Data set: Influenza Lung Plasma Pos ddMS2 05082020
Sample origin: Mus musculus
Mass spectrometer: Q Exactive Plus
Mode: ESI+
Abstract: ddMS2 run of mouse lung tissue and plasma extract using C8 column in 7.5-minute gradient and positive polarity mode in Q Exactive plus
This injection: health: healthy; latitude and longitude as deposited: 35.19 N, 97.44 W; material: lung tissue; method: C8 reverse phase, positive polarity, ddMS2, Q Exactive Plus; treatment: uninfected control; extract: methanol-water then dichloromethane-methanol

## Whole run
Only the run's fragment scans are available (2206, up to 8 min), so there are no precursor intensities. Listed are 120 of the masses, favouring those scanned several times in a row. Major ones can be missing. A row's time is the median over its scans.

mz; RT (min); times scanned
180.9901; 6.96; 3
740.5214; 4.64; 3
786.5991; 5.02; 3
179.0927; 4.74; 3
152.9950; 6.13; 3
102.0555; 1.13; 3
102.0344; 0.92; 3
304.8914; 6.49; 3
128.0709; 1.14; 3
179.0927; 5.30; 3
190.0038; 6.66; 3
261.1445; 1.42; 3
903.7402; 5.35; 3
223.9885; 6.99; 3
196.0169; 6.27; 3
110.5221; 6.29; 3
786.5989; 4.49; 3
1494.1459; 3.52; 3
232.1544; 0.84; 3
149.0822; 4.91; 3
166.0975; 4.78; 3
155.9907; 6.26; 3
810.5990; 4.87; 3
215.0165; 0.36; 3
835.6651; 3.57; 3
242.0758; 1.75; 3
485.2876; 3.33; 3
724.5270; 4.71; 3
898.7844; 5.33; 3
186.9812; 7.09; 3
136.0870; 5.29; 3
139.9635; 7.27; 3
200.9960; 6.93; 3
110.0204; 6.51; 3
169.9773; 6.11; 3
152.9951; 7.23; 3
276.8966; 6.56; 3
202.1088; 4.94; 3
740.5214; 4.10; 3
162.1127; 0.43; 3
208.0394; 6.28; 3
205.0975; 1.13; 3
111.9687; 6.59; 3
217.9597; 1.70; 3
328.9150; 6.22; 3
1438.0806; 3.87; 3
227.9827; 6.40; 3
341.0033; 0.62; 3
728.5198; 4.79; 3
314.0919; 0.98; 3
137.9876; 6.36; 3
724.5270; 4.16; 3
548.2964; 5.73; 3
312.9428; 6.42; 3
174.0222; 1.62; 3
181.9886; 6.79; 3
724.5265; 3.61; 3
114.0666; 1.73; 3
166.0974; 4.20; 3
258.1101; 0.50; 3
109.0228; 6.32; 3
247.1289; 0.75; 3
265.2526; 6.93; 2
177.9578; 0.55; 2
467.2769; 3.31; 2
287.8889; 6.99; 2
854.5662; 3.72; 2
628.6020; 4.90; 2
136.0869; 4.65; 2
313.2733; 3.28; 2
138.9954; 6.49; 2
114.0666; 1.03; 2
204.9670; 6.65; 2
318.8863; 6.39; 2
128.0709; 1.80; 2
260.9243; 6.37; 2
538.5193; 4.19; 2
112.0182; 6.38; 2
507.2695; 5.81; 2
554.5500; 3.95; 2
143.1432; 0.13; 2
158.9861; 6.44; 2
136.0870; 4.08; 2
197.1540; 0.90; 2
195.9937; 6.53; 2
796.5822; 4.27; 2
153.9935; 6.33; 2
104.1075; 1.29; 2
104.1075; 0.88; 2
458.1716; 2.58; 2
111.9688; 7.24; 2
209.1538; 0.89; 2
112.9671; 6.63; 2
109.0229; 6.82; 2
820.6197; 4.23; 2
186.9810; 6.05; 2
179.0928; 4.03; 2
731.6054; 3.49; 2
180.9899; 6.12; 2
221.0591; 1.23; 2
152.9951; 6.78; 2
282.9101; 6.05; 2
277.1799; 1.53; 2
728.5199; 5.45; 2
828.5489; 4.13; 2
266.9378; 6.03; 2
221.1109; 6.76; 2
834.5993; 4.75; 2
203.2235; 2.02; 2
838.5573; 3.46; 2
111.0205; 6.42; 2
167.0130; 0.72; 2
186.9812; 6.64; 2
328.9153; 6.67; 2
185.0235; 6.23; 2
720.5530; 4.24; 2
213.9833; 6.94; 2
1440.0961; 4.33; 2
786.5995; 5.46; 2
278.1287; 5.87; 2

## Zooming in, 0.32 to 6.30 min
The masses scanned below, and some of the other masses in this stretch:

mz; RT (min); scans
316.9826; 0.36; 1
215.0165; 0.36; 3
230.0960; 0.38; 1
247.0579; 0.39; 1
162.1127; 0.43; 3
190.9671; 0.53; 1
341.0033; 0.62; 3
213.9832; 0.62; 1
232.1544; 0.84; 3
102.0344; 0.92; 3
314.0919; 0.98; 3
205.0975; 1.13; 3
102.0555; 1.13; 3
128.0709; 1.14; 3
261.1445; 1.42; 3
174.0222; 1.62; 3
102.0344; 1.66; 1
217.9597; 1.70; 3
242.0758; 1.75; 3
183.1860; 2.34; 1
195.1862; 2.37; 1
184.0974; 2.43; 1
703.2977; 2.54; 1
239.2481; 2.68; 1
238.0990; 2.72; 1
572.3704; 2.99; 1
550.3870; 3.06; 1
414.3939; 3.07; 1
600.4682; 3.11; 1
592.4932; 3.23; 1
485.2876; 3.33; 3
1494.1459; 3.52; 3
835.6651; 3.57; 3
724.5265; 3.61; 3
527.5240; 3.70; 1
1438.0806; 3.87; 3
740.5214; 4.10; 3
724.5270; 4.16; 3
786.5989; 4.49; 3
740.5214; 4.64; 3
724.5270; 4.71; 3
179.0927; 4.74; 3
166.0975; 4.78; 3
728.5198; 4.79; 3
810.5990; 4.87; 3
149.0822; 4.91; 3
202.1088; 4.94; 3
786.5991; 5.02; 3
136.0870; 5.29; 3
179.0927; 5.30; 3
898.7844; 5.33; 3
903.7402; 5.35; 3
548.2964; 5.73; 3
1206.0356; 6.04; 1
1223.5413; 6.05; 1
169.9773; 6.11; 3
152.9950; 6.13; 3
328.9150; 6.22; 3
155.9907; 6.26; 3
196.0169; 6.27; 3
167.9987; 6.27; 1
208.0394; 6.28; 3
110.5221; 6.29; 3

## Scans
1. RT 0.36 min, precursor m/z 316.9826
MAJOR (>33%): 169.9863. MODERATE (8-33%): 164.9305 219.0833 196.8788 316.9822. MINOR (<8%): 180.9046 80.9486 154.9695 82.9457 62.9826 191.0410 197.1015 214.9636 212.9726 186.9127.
Reads as inorganic or metal-containing ion.

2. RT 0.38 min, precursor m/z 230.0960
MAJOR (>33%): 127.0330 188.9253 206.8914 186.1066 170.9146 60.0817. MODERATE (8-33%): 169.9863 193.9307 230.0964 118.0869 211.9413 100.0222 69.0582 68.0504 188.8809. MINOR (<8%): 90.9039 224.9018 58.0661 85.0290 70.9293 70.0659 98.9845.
The ion is C9H16N3O2S+.

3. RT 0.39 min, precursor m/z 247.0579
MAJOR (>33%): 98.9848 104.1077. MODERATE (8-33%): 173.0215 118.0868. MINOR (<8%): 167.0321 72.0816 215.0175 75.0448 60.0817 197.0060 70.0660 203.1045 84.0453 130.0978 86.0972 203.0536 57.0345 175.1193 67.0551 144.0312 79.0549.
Likely formula C6H15O8P ([M+H]+, ion C6H16O8P+).
Fragment ions:
- 98.9848 = H4O4P+
- 173.0215 = C3H10O6P+ (C3H6O2 lost)
Ranked candidates for C6H15O8P [M+H]+:
- glycero-3-phospho-(1'-glycerol), O=P(O)(OCC(O)CO)OCC(O)CO (48%)
- bis(1,3-dihydroxypropan-2-yl) hydrogen phosphate, O=P(O)(OC(CO)CO)OC(CO)CO (13%)
- O=P(O)(OCC(O)CO)OC(CO)CO (4%)
- other (35%)

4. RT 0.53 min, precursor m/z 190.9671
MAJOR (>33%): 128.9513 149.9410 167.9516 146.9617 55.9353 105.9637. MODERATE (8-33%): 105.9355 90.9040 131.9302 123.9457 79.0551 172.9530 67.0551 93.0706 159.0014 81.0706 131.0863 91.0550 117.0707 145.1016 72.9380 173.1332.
Reads as inorganic or metal-containing ion.

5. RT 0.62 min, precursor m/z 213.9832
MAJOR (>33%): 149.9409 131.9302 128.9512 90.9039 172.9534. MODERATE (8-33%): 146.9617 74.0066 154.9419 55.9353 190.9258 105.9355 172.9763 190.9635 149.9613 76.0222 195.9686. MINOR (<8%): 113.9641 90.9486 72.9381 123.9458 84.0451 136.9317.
Reads as inorganic or metal-containing ion.

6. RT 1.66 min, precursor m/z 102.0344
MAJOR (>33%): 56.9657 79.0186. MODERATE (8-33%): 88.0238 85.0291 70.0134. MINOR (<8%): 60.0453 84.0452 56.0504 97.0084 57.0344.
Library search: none. Formula: undetermined.

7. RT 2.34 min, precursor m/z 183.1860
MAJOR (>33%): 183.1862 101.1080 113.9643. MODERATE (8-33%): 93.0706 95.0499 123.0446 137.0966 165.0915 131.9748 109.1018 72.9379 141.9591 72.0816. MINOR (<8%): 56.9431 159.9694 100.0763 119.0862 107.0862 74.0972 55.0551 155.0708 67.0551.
Best ion formula, uncertain: C11H23N2+. The call may need more than this one scan.

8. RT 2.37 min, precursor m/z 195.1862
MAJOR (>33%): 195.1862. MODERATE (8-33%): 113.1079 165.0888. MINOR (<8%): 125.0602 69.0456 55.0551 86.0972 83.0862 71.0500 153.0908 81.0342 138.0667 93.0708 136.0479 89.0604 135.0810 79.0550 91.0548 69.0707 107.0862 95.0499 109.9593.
Best ion formula, uncertain: C12H23N2+. The call may need more than this one scan.
Fragment ions:
- 55.0551 = C4H7+
- 69.0456 = C3H5N2+
- 79.0550 = C6H7+
- 83.0862 = C6H11+
- 86.0972 = C5H12N+
- 91.0548 = C7H7+
- 93.0708 = C7H9+
- 113.1079 = C6H13N2+ (C6H10 lost)
- 195.1862 = C12H23N2+ precursor

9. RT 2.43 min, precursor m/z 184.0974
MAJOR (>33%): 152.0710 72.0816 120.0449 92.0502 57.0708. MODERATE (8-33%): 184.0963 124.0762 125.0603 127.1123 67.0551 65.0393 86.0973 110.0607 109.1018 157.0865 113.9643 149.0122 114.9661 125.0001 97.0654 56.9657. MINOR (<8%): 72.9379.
Best ion formula, uncertain: C9H14NO3+. Possibly formed in the source.
Fragment ions:
- 57.0708 = C4H9+
- 65.0393 = C5H5+
- 67.0551 = C5H7+
- 72.0816 = C4H10N+
- 86.0973 = C5H12N+ (C4H2O3 lost)
- 92.0502 = C6H6N+ (C3H8O3 lost)
- 97.0654 = C6H9O+ (C3H5NO2 lost)
- 109.1018 = C8H13+ (CHNO3 lost)
- 110.0607 = C6H8NO+ (C3H6O2 lost)
- 120.0449 = C7H6NO+
- 124.0762 = C7H10NO+ (C2H4O2 lost)
- 125.0603 = C7H9O2+ (C2H5NO lost)
- 152.0710 = C8H10NO2+ (CH4O lost)
- 157.0865 = C8H13O3+ (HCN lost)
- 184.0963 = C9H14NO3+ precursor

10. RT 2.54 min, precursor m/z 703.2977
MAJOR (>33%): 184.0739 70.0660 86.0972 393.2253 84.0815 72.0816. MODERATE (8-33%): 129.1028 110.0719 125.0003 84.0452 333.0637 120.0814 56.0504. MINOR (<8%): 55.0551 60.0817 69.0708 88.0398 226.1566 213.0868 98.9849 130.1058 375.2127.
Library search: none. Formula: undetermined. By mass alone: 120.0814 C8H10N+, 110.0719 C5H8N3+, 86.0972 C5H12N+, 84.0815 C5H10N+, 84.0452 C4H6NO+, 72.0816 C4H10N+, 70.0660 C4H8N+, 56.0504 C3H6N+, 55.0551 C4H7+. Commonly read as 110.0719 (histidine immonium), 84.0815 (lysine or pipecolate immonium), 84.0452 (glutamate or glutamine fragment), though other structures fit.

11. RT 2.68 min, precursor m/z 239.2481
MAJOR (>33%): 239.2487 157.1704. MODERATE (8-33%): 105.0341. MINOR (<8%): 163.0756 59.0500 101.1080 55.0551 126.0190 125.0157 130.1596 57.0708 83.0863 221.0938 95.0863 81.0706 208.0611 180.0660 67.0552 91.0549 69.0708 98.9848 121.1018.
Best ion formula, uncertain: C15H31N2+. The call may need more than this one scan.
Fragment ions:
- 55.0551 = C4H7+
- 57.0708 = C4H9+
- 81.0706 = C6H9+
- 83.0863 = C6H11+
- 95.0863 = C7H11+
- 101.1080 = C5H13N2+
- 130.1596 = C8H20N+
- 157.1704 = C9H21N2+ (C6H10 lost)
- 239.2487 = C15H31N2+ precursor
Ranked candidates for C15H30N2 [M+H]+:
- CCCCN(C=NC1CCCCC1)CCCC (in silico) (13%)
- other (87%)

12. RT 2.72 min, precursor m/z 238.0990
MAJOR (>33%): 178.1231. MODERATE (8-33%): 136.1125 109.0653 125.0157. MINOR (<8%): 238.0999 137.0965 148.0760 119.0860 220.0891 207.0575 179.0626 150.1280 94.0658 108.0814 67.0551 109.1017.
Likely Ketamine, CNC1(c2ccccc2Cl)CCCCC1=O (C13H16ClNO, [M+H]+). Likely class: Benzene and substituted derivatives.
Fragment ions:
- 109.0653 = C7H9O+
- 125.0157 = C7H6Cl+ chlorobenzyl
- 136.1125 = C9H14N+
- 137.0965 = C9H13O+
- 178.1231 = C11H16NO+ (C2HCl lost)
- 238.0999 = C13H17ClNO+ precursor
Ranked candidates for C13H16ClNO [M+H]+:
- Ketamine, CNC1(c2ccccc2Cl)CCCCC1=O (85%)
- 1-(2-chlorophenyl)-2-methyliminocyclohexan-1-ol, CN=C1CCCCC1(O)c1ccccc1Cl (6%)
- other (9%)

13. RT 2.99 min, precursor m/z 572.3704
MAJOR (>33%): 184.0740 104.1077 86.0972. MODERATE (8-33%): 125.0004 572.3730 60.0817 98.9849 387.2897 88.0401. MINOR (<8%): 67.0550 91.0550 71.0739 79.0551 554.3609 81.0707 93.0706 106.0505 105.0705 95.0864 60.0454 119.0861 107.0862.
Best ion formula, uncertain: C28H56NNaO7P+. Likely class: Glycerophospholipids. Another ion of the same compound would help confirm this.
Fragment ions:
- 60.0817 = C3H10N+
- 67.0550 = C5H7+
- 79.0551 = C6H7+
- 81.0707 = C6H9+
- 86.0972 = C5H12N+
- 88.0401 = C3H6NO2+
- 91.0550 = C7H7+
- 93.0706 = C7H9+
- 104.1077 = C5H14NO+
- 106.0505 = C3H8NO3+
- 554.3609 = C28H54NNaO6P+ (H2O lost)
- 572.3730 = C28H56NNaO7P+ precursor

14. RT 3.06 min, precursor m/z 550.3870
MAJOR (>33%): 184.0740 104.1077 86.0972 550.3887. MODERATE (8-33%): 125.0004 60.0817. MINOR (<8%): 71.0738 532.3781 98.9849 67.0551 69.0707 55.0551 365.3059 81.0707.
lysophosphatidylcholine; LPC 20:1; C28H56NO7P; [M+H]+. The chain is known only by its carbons and double bonds.
Fragment ions:
- 60.0817 = C3H10N+
- 86.0972 = C5H12N+
- 98.9849 = H4O4P+
- 104.1077 = C5H14NO+
- 125.0004 = C2H6O4P+
- 184.0740 = C5H15NO4P+
- 532.3781 = C28H55NO6P+ (H2O lost)
- 550.3887 = C28H57NO7P+ precursor

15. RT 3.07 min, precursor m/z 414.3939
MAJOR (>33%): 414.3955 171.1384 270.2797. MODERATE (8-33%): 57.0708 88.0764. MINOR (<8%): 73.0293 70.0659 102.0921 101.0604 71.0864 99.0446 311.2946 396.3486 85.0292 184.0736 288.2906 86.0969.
Best ion formula, uncertain: C25H52NO3+.
Fragment ions:
- 57.0708 = C4H9+
- 70.0659 = C4H8N+
- 71.0864 = C5H11+
- 73.0293 = C3H5O2+
- 88.0764 = C4H10NO+
- 101.0604 = C5H9O2+
- 102.0921 = C5H12NO+
- 171.1384 = C10H19O2+
- 270.2797 = C17H36NO+
- 414.3955 = C25H52NO3+ precursor

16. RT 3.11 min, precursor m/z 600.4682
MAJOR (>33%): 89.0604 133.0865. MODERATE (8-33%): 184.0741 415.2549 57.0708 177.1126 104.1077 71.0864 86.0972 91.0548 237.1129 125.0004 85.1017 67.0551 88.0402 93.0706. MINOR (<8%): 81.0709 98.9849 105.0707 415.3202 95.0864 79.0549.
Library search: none. Formula: undetermined. By mass alone: 105.0707 C8H9+, 104.1077 C5H14NO+, 95.0864 C7H11+, 93.0706 C7H9+, 91.0548 C7H7+, 89.0604 C4H9O2+, 88.0402 C3H6NO2+, 86.0972 C5H12N+, 85.1017 C6H13+, 81.0709 C6H9+, 79.0549 C6H7+, 71.0864 C5H11+, 67.0551 C5H7+, 57.0708 C4H9+. Commonly read as 104.1077 (choline), 89.0604 (polyethylene glycol unit), though other structures fit.

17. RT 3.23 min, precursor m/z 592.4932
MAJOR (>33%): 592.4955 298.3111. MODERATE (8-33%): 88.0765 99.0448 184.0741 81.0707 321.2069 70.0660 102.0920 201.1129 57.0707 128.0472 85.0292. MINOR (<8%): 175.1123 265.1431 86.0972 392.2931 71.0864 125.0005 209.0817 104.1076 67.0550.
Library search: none. Ranked ion formulas (unconfirmed): C36H66NO5+ 0.86. Under C36H66NO5+: fragments: 321.2069 C19H29O4+, 298.3111 C19H40NO+, 209.0817 C11H13O4+, 201.1129 C10H17O4+, 175.1123 C12H15O+, 99.0448 C5H7O2+, 85.0292 C4H5O2+, 81.0707 C6H9+, 71.0864 C5H11+, 67.0550 C5H7+, 57.0707 C4H9+.

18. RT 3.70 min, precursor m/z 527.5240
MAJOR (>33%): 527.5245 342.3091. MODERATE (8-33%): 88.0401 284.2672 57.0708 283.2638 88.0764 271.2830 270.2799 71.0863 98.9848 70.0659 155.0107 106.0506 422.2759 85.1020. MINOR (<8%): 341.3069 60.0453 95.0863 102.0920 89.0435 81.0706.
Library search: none. Formula: undetermined. By mass alone: 106.0506 C3H8NO3+, 102.0920 C5H12NO+, 95.0863 C7H11+, 88.0764 C4H10NO+, 88.0401 C3H6NO2+, 85.1020 C6H13+, 81.0706 C6H9+, 71.0863 C5H11+, 70.0659 C4H8N+, 60.0453 C2H6NO+, 57.0708 C4H9+. Commonly read as 70.0659 (proline immonium), though other structures fit.

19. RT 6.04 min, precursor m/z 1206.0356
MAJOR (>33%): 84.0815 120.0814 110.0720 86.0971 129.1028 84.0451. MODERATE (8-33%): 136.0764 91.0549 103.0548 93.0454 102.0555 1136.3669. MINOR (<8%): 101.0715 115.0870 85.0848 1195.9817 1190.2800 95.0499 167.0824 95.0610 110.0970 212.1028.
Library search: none. Formula: undetermined. By mass alone: 136.0764 C8H10NO+, 120.0814 C8H10N+, 115.0870 C5H11N2O+, 110.0970 C7H12N+, 110.0720 C5H8N3+, 103.0548 C8H7+, 102.0555 C4H8NO2+, 101.0715 C4H9N2O+, 95.0610 C5H7N2+, 95.0499 C6H7O+, 93.0454 C5H5N2+, 91.0549 C7H7+, 86.0971 C5H12N+, 84.0815 C5H10N+, 84.0451 C4H6NO+. Commonly read as 136.0764 (tyrosine immonium), 120.0814 (phenylalanine immonium), 110.0720 (histidine immonium), though other structures fit.

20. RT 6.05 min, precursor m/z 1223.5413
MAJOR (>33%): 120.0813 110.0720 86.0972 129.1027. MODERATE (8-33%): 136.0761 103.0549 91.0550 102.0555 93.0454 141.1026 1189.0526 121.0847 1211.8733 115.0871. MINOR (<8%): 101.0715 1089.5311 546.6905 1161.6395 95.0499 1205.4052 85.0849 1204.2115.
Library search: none. Formula: undetermined. By mass alone: 120.0813 C8H10N+, 115.0871 C5H11N2O+, 110.0720 C5H8N3+, 103.0549 C8H7+, 102.0555 C4H8NO2+, 101.0715 C4H9N2O+, 95.0499 C6H7O+, 93.0454 C5H5N2+, 91.0550 C7H7+, 86.0972 C5H12N+. Commonly read as 120.0813 (phenylalanine immonium), 110.0720 (histidine immonium), 91.0550 (benzyl or tropylium), though other structures fit.

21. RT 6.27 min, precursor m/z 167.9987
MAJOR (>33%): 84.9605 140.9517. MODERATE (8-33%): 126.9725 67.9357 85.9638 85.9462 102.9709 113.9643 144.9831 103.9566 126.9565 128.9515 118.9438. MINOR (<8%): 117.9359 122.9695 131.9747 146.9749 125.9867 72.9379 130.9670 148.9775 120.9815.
Reads as inorganic or metal-containing ion.

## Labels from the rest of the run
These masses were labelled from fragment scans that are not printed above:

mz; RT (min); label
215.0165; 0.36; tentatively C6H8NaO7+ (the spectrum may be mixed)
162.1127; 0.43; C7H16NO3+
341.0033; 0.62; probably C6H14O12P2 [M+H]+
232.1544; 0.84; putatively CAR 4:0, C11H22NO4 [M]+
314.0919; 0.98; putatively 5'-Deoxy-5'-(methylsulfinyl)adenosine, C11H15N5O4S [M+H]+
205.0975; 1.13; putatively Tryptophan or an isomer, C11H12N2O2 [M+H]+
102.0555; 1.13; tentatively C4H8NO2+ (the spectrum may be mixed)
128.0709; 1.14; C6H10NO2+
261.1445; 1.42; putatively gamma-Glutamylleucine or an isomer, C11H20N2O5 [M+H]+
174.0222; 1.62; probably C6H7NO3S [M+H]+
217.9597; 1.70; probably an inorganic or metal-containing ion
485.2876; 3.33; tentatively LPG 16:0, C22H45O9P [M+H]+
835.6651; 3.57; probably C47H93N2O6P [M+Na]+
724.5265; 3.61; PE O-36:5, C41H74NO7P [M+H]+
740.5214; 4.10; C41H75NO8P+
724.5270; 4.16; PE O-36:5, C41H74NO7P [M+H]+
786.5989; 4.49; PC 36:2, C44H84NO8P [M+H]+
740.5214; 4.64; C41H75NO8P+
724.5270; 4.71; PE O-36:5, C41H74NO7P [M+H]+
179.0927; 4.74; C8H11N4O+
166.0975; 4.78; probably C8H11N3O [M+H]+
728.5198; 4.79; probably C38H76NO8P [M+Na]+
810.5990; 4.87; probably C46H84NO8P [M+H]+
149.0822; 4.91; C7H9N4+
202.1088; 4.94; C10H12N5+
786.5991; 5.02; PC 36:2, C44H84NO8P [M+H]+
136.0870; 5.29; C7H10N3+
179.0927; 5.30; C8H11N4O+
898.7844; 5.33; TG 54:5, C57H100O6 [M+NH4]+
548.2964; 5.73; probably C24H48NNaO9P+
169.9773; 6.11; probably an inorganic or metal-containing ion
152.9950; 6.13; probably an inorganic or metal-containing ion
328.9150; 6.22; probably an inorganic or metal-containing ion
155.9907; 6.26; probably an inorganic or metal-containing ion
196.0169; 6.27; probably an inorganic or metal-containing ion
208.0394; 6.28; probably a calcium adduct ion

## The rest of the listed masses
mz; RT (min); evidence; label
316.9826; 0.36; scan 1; probably an inorganic or metal-containing ion
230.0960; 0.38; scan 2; probably C9H16N3O2S+
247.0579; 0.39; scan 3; probably C6H15O8P [M+H]+
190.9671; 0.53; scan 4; probably an inorganic or metal-containing ion
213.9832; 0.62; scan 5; probably an inorganic or metal-containing ion
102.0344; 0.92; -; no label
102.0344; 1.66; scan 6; no label
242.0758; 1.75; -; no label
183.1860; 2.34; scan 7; tentatively C11H23N2+
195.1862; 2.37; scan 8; tentatively C12H23N2+
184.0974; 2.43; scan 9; tentatively C9H14NO3+
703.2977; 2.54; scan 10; no label
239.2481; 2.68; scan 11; tentatively C15H31N2+
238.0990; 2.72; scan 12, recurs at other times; likely Ketamine, C13H16ClNO [M+H]+ (perhaps background, or a peak's tail)
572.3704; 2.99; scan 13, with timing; probably [M+Na]+ of the molecule that gives 550.3870 (LPC 20:1)
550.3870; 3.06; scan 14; LPC 20:1, C28H56NO7P [M+H]+
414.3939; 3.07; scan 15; tentatively C25H52NO3+
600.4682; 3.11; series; likely an ethoxylated polymer, one of a series 44.026 Da apart in neutral mass
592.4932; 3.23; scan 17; no label
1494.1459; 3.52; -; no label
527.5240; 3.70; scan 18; no label
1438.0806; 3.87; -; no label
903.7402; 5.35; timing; probably [M+Na]+ of the molecule that gives 898.7844 (TG 54:5)
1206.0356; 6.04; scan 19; no label
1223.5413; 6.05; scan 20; no label
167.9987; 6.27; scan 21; probably an inorganic or metal-containing ion
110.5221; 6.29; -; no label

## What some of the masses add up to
- At 3.06 min, 2 masses probably come from one molecule, LPC 20:1 (C28H56NO7P): 550.3870 [M+H]+ and 572.3704 [M+Na]+.
- At 5.33 min, 2 masses probably come from one molecule, TG 54:5 (C57H100O6): 898.7844 [M+NH4]+ and 903.7402 [M+Na]+.